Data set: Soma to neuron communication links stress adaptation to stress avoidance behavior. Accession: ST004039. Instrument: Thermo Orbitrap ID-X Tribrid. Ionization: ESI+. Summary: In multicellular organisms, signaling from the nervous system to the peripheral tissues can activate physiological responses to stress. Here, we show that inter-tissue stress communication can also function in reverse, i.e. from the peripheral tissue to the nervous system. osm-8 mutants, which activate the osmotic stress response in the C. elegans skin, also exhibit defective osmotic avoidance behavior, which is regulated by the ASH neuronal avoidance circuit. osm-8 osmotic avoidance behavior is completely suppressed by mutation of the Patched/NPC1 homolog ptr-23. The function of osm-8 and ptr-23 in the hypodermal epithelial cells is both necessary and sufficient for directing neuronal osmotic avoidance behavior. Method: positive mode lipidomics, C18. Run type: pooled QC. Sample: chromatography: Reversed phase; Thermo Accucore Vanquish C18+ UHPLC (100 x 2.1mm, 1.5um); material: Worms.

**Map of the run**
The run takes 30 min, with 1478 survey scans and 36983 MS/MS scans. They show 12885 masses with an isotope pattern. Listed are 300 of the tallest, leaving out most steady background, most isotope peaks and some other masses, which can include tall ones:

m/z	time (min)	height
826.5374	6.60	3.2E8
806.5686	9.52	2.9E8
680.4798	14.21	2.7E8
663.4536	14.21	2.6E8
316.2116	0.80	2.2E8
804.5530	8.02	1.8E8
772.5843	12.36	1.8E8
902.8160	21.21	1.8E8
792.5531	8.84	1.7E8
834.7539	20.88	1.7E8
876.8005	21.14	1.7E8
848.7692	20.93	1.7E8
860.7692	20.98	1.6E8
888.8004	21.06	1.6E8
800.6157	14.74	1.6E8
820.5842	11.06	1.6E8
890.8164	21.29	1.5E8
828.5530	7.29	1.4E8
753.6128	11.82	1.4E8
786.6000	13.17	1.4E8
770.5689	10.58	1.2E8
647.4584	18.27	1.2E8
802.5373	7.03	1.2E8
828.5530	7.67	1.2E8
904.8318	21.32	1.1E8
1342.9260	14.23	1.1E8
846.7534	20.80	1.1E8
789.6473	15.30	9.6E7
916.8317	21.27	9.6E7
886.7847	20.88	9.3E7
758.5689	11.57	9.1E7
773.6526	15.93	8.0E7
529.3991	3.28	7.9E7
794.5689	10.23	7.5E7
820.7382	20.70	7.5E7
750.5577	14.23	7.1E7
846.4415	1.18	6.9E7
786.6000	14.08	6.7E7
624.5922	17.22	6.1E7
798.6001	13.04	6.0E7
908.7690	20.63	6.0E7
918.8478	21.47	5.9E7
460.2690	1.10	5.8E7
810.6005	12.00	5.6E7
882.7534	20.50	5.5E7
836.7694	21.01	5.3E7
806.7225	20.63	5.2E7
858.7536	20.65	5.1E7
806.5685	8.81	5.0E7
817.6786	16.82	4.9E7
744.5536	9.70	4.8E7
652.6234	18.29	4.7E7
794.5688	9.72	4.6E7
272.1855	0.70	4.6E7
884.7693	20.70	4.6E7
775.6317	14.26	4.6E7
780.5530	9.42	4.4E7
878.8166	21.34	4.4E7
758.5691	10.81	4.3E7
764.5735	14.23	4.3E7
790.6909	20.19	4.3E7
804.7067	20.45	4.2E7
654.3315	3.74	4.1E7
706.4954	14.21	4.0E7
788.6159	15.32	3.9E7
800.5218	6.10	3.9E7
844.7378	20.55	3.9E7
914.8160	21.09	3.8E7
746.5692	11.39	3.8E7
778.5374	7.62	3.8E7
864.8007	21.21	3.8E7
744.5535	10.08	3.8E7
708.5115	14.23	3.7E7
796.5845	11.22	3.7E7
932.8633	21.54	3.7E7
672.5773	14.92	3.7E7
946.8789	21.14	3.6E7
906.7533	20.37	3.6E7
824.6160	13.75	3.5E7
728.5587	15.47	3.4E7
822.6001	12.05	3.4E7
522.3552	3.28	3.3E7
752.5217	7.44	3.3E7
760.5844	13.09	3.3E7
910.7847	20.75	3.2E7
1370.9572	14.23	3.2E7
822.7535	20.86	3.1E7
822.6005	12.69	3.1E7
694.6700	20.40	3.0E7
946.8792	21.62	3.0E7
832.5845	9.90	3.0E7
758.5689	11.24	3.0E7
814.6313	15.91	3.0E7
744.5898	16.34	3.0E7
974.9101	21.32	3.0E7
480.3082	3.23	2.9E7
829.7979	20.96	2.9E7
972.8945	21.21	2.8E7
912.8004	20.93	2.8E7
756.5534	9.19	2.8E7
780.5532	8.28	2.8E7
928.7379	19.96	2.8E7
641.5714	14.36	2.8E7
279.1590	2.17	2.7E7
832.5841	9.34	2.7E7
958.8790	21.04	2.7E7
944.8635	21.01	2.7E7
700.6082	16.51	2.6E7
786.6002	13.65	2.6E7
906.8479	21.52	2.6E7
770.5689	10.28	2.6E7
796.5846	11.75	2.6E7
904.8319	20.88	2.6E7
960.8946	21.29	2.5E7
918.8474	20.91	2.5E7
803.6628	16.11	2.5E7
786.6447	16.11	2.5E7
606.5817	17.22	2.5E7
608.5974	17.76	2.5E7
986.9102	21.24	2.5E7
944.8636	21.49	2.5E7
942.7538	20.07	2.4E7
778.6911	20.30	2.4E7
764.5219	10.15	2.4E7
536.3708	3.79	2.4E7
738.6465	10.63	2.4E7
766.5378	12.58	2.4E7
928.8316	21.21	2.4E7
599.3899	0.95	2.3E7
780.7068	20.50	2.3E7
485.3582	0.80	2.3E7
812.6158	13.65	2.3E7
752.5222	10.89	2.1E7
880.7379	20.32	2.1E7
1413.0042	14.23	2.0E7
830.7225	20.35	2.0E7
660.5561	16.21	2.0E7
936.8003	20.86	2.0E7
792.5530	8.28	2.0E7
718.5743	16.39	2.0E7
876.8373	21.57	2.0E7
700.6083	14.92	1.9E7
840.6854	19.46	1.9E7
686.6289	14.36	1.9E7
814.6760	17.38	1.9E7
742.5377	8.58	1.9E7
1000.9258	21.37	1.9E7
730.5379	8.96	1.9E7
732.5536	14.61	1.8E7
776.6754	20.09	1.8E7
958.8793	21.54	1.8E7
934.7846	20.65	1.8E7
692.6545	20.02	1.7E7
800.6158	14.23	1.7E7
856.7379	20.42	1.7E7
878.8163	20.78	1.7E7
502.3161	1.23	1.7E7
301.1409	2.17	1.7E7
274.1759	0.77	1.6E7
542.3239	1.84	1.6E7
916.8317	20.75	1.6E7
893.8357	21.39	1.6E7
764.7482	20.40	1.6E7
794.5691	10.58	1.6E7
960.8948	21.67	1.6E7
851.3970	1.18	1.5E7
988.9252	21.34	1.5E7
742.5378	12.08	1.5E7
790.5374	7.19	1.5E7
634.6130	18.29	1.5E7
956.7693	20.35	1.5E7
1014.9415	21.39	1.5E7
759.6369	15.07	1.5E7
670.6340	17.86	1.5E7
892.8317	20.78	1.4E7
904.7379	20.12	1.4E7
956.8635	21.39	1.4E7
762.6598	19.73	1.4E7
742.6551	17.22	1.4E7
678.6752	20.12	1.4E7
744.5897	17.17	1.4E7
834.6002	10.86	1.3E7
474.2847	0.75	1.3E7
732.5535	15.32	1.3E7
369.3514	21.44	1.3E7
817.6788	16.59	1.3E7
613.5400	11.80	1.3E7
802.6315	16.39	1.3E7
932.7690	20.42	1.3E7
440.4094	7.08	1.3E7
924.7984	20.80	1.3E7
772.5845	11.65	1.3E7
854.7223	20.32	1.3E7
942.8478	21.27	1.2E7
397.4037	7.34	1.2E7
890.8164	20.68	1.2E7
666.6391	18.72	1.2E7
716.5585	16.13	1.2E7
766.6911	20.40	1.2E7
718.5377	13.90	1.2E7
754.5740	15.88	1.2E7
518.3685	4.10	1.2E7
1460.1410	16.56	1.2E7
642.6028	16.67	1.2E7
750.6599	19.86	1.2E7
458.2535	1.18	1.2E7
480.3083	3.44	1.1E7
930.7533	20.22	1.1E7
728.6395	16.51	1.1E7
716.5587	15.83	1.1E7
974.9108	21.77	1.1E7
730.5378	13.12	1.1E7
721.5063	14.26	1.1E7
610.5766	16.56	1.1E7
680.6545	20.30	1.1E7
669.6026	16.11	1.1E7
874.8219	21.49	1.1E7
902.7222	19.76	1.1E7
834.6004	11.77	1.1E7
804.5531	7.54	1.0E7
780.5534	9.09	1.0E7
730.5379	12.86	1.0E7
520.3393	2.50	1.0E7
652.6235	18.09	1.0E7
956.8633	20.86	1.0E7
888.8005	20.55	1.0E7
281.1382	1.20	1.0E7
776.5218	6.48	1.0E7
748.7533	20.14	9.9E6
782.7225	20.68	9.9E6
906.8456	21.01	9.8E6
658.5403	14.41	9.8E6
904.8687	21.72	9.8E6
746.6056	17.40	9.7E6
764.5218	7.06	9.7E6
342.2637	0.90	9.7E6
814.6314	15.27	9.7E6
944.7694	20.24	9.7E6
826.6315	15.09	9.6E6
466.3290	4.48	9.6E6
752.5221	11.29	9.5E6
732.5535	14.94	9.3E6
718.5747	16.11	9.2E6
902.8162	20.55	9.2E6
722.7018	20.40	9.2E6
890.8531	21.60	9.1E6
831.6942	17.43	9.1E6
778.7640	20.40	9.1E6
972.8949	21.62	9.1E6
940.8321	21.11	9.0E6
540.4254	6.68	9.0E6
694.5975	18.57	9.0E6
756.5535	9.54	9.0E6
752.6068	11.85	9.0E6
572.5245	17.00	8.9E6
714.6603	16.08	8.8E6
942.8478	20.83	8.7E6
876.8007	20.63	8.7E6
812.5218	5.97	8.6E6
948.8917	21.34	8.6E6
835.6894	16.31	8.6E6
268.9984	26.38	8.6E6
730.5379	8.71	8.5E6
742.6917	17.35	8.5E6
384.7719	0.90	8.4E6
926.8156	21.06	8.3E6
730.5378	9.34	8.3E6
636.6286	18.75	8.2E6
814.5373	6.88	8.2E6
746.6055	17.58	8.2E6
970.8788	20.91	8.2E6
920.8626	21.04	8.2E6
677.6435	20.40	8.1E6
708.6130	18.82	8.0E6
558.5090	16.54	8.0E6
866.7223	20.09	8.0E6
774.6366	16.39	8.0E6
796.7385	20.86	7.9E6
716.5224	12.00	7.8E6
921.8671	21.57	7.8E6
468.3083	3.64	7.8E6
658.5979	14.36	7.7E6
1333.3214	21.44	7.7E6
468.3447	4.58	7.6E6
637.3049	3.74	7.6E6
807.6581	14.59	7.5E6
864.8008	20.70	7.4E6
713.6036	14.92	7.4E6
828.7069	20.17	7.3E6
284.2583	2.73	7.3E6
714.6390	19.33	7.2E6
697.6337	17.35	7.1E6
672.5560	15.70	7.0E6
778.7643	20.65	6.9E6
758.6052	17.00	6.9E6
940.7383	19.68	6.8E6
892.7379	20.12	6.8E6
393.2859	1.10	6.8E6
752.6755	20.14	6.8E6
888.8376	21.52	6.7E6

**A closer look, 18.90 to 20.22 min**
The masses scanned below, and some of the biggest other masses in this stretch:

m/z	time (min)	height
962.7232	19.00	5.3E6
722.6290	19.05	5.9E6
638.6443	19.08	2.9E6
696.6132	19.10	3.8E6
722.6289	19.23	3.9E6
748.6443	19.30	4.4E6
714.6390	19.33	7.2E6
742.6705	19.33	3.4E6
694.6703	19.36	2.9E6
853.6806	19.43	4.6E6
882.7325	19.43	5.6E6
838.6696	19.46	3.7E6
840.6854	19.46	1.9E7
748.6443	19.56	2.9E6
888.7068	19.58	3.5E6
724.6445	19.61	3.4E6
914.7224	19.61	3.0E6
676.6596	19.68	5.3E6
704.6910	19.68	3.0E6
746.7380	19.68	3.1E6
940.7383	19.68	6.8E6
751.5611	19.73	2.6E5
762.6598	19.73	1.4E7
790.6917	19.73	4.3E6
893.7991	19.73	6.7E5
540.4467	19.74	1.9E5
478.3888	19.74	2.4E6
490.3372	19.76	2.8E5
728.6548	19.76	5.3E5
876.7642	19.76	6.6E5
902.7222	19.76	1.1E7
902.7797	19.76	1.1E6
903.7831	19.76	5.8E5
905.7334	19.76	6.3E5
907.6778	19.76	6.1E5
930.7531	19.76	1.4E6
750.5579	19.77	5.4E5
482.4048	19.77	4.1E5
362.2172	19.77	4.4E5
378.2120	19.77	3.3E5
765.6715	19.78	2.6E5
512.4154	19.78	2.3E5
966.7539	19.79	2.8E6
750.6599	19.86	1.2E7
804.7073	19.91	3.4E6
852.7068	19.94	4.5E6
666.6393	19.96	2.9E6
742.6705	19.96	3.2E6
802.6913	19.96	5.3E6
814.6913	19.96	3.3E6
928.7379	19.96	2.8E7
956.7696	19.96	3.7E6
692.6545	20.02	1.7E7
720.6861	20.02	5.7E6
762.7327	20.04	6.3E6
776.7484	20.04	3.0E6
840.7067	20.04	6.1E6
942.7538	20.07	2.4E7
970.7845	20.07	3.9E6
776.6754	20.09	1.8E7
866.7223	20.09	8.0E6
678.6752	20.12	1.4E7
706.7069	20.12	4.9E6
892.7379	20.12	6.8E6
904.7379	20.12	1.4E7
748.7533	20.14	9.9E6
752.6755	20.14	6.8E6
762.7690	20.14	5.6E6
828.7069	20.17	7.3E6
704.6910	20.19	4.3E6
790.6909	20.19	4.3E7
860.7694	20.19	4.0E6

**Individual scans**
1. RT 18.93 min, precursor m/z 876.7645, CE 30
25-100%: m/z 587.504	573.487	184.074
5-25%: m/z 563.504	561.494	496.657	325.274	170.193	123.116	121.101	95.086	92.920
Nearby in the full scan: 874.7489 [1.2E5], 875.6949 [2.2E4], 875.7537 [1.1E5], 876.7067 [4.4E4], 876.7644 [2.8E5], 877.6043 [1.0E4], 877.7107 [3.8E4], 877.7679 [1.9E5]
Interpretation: Fragments with one fitting formula: 121.101 C9H13+, 95.086 C7H11+. No confident formula. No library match.

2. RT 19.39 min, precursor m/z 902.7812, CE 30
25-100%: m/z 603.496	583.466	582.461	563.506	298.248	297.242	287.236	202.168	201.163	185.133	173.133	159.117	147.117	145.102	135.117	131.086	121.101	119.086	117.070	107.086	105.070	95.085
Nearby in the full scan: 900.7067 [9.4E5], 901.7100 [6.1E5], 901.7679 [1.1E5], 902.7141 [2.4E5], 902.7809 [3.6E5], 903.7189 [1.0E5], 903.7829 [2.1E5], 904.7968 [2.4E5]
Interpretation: Likely formula C56H100O7 ([M+NH4]+, ion C56H104NO7+). Confidence 0.90. Likely class: Glycerolipids. This scan alone may not settle the call.
Annotated peaks: 603.496 = C38H67O5+ | 297.242 = C18H33O3+ | 287.236 = C20H31O+ | 201.163 = C15H21+ | 185.133 = C14H17+ | 173.133 = C13H17+ | 159.117 = C12H15+ | 147.117 = C11H15+ | 135.117 = C10H15+ | 131.086 = C10H11+ | 121.101 = C9H13+ | 119.086 = C9H11+ | 117.070 = C9H9+ | 107.086 = C8H11+ | 105.070 = C8H9+ | 95.085 = C7H11+

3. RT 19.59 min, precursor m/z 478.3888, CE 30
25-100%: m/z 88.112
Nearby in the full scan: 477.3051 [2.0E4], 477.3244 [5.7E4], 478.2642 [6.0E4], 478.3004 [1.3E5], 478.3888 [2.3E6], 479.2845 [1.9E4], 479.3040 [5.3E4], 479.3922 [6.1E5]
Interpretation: Composition C29H52NO4+; not identified further. Confidence 0.97.
Annotated peaks: 88.112 = C5H14N+

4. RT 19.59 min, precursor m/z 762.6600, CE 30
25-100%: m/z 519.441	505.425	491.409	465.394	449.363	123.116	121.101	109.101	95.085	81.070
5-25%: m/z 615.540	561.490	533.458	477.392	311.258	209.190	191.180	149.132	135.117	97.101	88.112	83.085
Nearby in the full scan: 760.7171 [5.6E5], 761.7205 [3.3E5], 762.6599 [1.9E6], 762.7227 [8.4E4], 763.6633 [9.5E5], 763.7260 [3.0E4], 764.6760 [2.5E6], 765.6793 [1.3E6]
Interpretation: Composition C47H88NO6+; not identified further. Confidence 1.00.
Annotated peaks: 519.441 = C33H59O4+ | 505.425 = C32H57O4+ | 491.409 = C31H55O4+ | 477.392 = C30H53O4+ | 465.394 = C29H53O4+ | 449.363 = C28H49O4+ | 311.258 = C19H35O3+ | 209.190 = C14H25O+ | 191.180 = C14H23+ | 149.132 = C11H17+ | 135.117 = C10H15+ | 123.116 = C9H15+ | 121.101 = C9H13+ | 109.101 = C8H13+ | 97.101 = C7H13+ | 95.085 = C7H11+ | 83.085 = C6H11+ | 81.070 = C6H9+

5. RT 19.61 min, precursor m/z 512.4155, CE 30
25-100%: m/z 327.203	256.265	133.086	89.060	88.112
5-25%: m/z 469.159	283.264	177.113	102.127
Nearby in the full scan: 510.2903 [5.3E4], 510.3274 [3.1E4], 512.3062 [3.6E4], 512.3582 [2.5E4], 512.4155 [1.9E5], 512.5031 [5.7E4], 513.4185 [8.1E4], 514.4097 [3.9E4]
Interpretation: Composition C26H58NO8+; not identified further. Confidence 0.99. Likely class: Organooxygen compounds.
Annotated peaks: 133.086 = C6H13O3+ | 89.060 = C4H9O2+

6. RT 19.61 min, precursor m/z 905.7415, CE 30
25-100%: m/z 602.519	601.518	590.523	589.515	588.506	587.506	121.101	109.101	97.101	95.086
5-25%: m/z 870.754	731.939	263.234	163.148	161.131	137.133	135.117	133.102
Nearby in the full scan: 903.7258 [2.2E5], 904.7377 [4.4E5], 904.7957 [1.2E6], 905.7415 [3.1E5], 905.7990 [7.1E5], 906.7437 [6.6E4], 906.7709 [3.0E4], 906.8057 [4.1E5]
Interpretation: Best ion formula, uncertain: C58H98NO6+. What was isolated is the M+1 isotope of that ion. The spectrum may be mixed.

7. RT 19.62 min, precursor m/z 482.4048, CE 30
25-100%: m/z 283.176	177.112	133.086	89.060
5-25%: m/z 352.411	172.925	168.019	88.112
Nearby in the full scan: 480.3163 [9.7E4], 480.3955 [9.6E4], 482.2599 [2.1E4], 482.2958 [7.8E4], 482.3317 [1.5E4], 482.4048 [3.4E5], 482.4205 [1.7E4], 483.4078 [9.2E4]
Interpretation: Likely formula C25H52O7 ([M+NH4]+, ion C25H56NO7+). Confidence 0.93. Likely class: Organooxygen compounds.
Annotated peaks: 283.176 = C12H27O7+
Ranked candidates for C25H52O7 [M+NH4]+: CCCCCCCCCCCCCOCCOCCOCCOCCOCCOCCO: 0.28 | CCCCCCCCCCCC(C)OCCOCCOCCOCCOCCOCCO (in silico): 0.06 | not listed: 0.66

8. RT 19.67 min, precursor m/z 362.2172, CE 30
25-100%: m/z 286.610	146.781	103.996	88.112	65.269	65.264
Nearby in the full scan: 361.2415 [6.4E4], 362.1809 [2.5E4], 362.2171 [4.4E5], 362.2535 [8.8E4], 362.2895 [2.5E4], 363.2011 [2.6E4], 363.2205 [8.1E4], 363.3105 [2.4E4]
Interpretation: Best ion formula, uncertain: C17H32NO7+. This scan alone may not settle the call. Some main peaks are unassigned, so the spectrum may be mixed.

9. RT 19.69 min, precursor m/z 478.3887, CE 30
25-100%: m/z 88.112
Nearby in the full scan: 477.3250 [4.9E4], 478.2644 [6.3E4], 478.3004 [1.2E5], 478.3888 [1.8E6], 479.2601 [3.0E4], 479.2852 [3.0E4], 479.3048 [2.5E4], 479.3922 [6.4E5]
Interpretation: Composition C29H52NO4+; not identified further. Confidence 0.92. Likely class: Steroids and steroid derivatives.
Annotated peaks: 88.112 = C5H14N+

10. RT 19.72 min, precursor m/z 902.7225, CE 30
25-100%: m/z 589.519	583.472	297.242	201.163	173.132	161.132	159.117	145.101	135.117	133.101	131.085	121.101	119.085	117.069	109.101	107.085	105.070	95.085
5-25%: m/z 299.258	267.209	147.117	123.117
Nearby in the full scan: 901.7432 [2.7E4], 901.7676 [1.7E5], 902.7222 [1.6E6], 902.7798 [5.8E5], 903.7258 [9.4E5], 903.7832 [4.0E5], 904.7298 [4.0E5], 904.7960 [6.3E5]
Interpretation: triacylglycerol; TG 55:10; C58H92O6; [M+NH4]+.
Annotated peaks: 589.519 = C38H69O4+ | 583.472 = C38H63O4+ | 299.258 = C18H35O3+ | 297.242 = C18H33O3+ | 267.209 = C20H27+ | 201.163 = C15H21+ | 173.132 = C13H17+ | 161.132 = C12H17+ | 159.117 = C12H15+ | 147.117 = C11H15+ | 145.101 = C11H13+ | 135.117 = C10H15+ | 133.101 = C10H13+ | 131.085 = C10H11+ | 123.117 = C9H15+ | 121.101 = C9H13+ | 119.085 = C9H11+ | 117.069 = C9H9+ | 109.101 = C8H13+ | 107.085 = C8H11+ | 105.070 = C8H9+ | 95.085 = C7H11+

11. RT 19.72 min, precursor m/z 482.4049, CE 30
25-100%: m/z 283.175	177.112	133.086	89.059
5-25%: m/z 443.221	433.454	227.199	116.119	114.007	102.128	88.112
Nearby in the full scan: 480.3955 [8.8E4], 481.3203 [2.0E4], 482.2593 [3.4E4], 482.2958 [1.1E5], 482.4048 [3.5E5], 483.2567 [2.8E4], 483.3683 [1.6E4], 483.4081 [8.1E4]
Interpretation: Likely formula C25H52O7 ([M+NH4]+, ion C25H56NO7+). Confidence 0.92. Likely class: Organooxygen compounds.
Annotated peaks: 283.175 = C12H27O7+
Ranked candidates for C25H52O7 [M+NH4]+: CCCCCCCCCCCCCOCCOCCOCCOCCOCCOCCO: 0.28 | CCCCCCCCCCCC(C)OCCOCCOCCOCCOCCOCCO (in silico): 0.06 | not listed: 0.66

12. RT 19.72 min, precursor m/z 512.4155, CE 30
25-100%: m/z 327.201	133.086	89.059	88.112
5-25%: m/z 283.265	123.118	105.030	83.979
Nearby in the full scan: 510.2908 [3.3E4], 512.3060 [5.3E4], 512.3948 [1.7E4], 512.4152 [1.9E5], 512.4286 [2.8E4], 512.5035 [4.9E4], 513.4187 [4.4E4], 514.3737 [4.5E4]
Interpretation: Composition C26H58NO8+; not identified further. Confidence 0.99.
Annotated peaks: 327.201 = C14H31O8+ | 133.086 = C6H13O3+ | 89.059 = C4H9O2+

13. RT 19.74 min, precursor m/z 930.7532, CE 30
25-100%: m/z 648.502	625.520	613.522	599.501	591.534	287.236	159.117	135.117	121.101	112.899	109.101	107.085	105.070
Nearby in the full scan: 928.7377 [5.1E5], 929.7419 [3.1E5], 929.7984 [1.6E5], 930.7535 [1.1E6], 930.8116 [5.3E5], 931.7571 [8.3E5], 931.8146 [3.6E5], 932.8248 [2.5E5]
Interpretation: Best ion formula, uncertain: C60H100NO6+. Confidence 0.79. Likely class: Glycerolipids. This scan alone may not settle the call.
Annotated peaks: 625.520 = C44H67NO+• | 599.501 = C39H67O4+ | 591.534 = C38H71O4+ | 287.236 = C20H31O+ | 159.117 = C12H15+ | 135.117 = C10H15+ | 121.101 = C9H13+ | 109.101 = C8H13+ | 107.085 = C8H11+ | 105.070 = C8H9+

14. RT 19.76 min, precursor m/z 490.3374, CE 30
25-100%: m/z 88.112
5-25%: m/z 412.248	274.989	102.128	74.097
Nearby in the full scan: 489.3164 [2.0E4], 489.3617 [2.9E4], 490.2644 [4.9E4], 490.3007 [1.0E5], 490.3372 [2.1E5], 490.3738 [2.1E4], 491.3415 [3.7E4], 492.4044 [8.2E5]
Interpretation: Ranked ion formulas (unconfirmed): C25H48NO8+ 0.81. If C25H48NO8+: fragments: 102.128 C6H16N+, 88.112 C5H14N+, 74.097 C4H12N+. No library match.

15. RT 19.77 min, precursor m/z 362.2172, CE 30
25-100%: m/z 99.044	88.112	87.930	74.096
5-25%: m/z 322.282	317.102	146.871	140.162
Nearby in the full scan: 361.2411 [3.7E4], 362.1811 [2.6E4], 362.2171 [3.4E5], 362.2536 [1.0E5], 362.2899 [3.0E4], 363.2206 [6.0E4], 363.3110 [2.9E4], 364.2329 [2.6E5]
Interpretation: Best ion formula, uncertain: C17H32NO7+. This scan alone may not settle the call. Confidence 0.82.
Annotated peaks: 99.044 = C5H7O2+ | 88.112 = C5H14N+ | 74.096 = C4H12N+
Ranked candidates for C17H28O7 [M+NH4]+: [6-oxo-6-(2-prop-2-enoyloxyethoxy)hexyl] 6-hydroxyhexanoate, C=CC(=O)OCCOC(=O)CCCCCOC(=O)CCCCCO: 0.19 | not listed: 0.81

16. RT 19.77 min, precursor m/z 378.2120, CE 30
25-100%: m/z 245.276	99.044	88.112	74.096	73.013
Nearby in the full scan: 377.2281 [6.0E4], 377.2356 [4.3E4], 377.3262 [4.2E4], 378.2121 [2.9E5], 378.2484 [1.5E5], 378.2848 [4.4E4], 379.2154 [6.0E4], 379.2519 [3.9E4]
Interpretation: Best ion formula, uncertain: C17H32NO8+. This scan alone may not settle the call. Confidence 0.88.
Annotated peaks: 99.044 = C5H7O2+ | 88.112 = C5H14N+ | 74.096 = C4H12N+

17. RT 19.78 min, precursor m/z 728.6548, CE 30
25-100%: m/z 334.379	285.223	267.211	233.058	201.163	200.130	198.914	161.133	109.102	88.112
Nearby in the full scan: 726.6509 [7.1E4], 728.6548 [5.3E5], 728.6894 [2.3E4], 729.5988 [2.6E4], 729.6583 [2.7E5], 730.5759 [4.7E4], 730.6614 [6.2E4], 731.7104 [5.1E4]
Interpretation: Best ion formula, uncertain: C47H86NO4+. This scan alone may not settle the call. Confidence 0.76.
Annotated peaks: 267.211 = C20H27+ | 201.163 = C15H21+ | 161.133 = C12H17+ | 109.102 = C8H13+

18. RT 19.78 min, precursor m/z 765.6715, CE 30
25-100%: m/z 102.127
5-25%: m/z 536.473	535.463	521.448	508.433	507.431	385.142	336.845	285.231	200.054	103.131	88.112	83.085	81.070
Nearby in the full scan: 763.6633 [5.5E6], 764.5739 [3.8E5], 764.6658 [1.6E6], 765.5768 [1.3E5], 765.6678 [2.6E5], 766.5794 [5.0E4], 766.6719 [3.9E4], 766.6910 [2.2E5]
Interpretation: Best ion formula, uncertain: C46H89N2O6+. This ion alone may not settle the call. Confidence 0.78.
Annotated peaks: 285.231 = C19H29N2+ | 102.127 = C6H16N+ | 88.112 = C5H14N+ | 83.085 = C6H11+ | 81.070 = C6H9+

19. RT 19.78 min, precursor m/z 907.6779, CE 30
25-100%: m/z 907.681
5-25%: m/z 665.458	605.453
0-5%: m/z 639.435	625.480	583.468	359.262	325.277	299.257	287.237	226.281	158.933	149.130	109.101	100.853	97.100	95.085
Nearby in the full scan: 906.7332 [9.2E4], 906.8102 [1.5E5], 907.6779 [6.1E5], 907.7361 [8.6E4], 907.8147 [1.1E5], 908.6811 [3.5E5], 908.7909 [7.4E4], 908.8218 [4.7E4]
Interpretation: Elutes with scan 10, and together they fit one molecule, C58H92O6, as [M+NH4]+ there and [M+Na]+ here. That would make the ion C58H92NaO6+.
Annotated peaks: 907.681 = precursor | 605.453 = C38H62NaO4+ | 583.468 = C36H64NaO4+ | 299.257 = C18H35O3+ | 287.237 = C20H31O+ | 109.101 = C8H13+ | 97.100 = C7H13+ | 95.085 = C7H11+

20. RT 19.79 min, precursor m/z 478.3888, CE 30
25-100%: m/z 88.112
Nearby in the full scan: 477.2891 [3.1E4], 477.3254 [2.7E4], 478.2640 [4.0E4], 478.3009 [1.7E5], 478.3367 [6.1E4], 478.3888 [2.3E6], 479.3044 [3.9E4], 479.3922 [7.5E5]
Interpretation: Composition C29H52NO4+; not identified further. Confidence 0.91.
Annotated peaks: 88.112 = C5H14N+

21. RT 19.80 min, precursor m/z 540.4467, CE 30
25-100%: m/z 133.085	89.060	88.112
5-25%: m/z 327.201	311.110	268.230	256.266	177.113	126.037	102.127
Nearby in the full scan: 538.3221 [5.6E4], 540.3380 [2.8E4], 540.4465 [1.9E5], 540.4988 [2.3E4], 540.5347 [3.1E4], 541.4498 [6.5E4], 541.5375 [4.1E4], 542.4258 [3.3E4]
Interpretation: Composition C28H62NO8+; not identified further. Confidence 0.99. Likely class: Organooxygen compounds.
Annotated peaks: 327.201 = C14H31O8+

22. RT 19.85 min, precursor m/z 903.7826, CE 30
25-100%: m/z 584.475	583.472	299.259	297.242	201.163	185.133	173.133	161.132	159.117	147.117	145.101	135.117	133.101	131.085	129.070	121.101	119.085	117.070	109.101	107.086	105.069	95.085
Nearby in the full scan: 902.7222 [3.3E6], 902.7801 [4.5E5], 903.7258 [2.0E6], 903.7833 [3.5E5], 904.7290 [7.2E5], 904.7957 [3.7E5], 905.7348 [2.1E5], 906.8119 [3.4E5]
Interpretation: Best ion formula, uncertain: C56H104NO7+. The spectrum may be mixed.

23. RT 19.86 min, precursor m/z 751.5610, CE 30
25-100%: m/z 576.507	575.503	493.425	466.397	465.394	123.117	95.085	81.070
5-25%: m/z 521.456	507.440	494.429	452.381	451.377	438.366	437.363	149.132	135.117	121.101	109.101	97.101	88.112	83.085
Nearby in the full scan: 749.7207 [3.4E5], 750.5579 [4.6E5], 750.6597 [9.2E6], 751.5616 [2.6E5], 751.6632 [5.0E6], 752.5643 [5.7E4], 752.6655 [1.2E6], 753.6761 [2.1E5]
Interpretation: Fragments with one fitting formula: 149.132 C11H17+, 135.117 C10H15+, 123.117 C9H15+, 121.101 C9H13+, 109.101 C8H13+, 97.101 C7H13+, 95.085 C7H11+, 88.112 C5H14N+, 83.085 C6H11+, 81.070 C6H9+. No confident formula. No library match. The spectrum may be mixed.

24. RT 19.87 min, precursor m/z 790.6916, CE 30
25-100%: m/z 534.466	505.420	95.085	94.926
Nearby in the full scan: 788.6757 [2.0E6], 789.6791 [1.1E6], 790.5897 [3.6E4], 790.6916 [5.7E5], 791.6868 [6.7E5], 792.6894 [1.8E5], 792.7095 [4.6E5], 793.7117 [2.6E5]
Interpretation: Best ion formula, uncertain: C49H92NO6+.

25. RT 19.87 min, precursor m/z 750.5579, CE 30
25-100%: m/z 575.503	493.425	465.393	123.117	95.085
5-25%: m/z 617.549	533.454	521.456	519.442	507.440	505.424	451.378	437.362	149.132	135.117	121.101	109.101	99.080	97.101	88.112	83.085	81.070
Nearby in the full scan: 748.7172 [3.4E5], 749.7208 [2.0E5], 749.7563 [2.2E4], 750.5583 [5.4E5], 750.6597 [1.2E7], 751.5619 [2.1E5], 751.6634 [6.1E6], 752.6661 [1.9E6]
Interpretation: Fragments with one fitting formula: 149.132 C11H17+, 135.117 C10H15+, 123.117 C9H15+, 121.101 C9H13+, 109.101 C8H13+, 99.080 C6H11O+, 97.101 C7H13+, 95.085 C7H11+, 88.112 C5H14N+, 83.085 C6H11+, 81.070 C6H9+. Ranked ion formulas (unconfirmed): C47H77NO4P+ 0.24. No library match. The spectrum may be mixed.

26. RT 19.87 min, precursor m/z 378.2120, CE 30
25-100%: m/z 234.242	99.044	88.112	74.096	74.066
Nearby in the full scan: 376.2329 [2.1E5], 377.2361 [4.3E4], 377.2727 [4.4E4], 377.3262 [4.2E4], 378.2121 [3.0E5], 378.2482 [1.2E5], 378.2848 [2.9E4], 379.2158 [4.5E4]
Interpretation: Best ion formula, uncertain: C17H32NO8+. Confidence 0.87.
Annotated peaks: 99.044 = C5H7O2+ | 88.112 = C5H14N+ | 74.096 = C4H12N+

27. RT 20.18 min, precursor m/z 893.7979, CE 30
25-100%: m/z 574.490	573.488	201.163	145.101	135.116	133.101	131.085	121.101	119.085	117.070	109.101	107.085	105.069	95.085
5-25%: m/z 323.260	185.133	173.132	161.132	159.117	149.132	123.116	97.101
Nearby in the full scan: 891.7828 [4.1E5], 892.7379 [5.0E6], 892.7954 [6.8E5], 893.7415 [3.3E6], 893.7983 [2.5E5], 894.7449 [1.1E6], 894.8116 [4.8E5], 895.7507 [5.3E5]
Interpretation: Best ion formula, uncertain: C55H106NO7+. What was isolated is the M+1 isotope of that ion. Confidence 0.72. The spectrum may be mixed.

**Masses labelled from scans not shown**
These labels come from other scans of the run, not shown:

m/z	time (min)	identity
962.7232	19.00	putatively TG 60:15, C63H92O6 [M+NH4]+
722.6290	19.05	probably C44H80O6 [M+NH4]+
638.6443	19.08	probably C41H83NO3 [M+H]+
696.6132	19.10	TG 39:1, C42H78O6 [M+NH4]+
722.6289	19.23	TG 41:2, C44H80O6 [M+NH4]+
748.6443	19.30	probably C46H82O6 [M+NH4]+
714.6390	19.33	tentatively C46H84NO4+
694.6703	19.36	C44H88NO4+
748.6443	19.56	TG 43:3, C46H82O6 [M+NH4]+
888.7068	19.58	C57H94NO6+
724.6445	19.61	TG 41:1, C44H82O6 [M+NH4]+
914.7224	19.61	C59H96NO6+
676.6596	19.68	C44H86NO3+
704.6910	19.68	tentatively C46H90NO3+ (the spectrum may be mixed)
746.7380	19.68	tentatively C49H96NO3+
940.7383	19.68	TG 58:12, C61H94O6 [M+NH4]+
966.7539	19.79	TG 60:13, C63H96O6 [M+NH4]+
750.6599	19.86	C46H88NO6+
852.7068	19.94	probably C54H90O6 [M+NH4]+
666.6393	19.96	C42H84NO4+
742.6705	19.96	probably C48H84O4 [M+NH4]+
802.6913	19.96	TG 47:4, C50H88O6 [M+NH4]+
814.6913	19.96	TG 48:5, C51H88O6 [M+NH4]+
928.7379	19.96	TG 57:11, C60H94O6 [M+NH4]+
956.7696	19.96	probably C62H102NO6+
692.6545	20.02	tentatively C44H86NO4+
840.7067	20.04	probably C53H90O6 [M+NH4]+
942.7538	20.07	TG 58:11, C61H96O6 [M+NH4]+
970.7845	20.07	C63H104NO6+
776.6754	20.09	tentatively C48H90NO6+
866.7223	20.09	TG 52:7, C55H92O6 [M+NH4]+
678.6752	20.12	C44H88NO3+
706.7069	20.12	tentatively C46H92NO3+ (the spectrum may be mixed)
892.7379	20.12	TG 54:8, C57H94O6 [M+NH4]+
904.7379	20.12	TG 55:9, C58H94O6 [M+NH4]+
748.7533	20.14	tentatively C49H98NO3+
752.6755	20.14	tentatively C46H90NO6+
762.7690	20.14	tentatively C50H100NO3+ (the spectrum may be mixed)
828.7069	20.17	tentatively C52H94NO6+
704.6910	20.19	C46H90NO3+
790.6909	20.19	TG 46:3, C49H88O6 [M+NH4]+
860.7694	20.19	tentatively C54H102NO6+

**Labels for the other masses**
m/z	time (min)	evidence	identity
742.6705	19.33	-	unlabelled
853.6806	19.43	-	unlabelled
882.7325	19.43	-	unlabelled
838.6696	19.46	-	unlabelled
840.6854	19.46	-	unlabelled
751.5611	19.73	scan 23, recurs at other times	unlabelled (perhaps background, or a peak's tail)
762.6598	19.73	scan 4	C47H88NO6+
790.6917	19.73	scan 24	tentatively C49H92NO6+
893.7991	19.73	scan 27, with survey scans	probably an isotope peak of 892.7958
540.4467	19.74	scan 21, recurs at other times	C28H62NO8+ (perhaps background, or a peak's tail)
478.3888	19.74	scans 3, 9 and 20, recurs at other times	C29H52NO4+ (perhaps background, or a peak's tail)
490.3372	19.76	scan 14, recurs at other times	unlabelled (perhaps background, or a peak's tail)
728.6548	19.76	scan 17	tentatively C47H86NO4+
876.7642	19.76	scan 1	unlabelled
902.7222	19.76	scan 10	TG 55:10, C58H92O6 [M+NH4]+
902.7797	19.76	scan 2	probably C56H100O7 [M+NH4]+
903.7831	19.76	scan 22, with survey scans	probably an isotope peak of 902.7797
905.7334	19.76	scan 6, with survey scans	probably an isotope peak of 902.7222
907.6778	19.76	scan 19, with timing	probably [M+Na]+ of the molecule that gives 902.7222 (TG 55:10)
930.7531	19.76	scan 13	tentatively C60H100NO6+
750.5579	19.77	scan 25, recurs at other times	unlabelled (perhaps background, or a peak's tail)
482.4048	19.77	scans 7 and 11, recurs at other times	probably C25H52O7 [M+NH4]+ (perhaps background, or a peak's tail)
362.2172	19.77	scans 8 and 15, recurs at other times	tentatively C17H32NO7+ (the spectrum may be mixed) (perhaps background, or a peak's tail)
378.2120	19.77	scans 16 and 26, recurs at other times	tentatively C17H32NO8+ (perhaps background, or a peak's tail)
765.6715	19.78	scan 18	tentatively C46H89N2O6+
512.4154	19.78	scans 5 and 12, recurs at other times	C26H58NO8+ (perhaps background, or a peak's tail)
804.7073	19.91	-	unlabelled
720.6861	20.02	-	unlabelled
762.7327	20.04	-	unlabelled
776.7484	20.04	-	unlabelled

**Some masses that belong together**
- At 19.76 min, 2 masses probably come from one molecule, TG 55:10 (C58H92O6): 902.7222 [M+NH4]+ and 907.6778 [M+Na]+.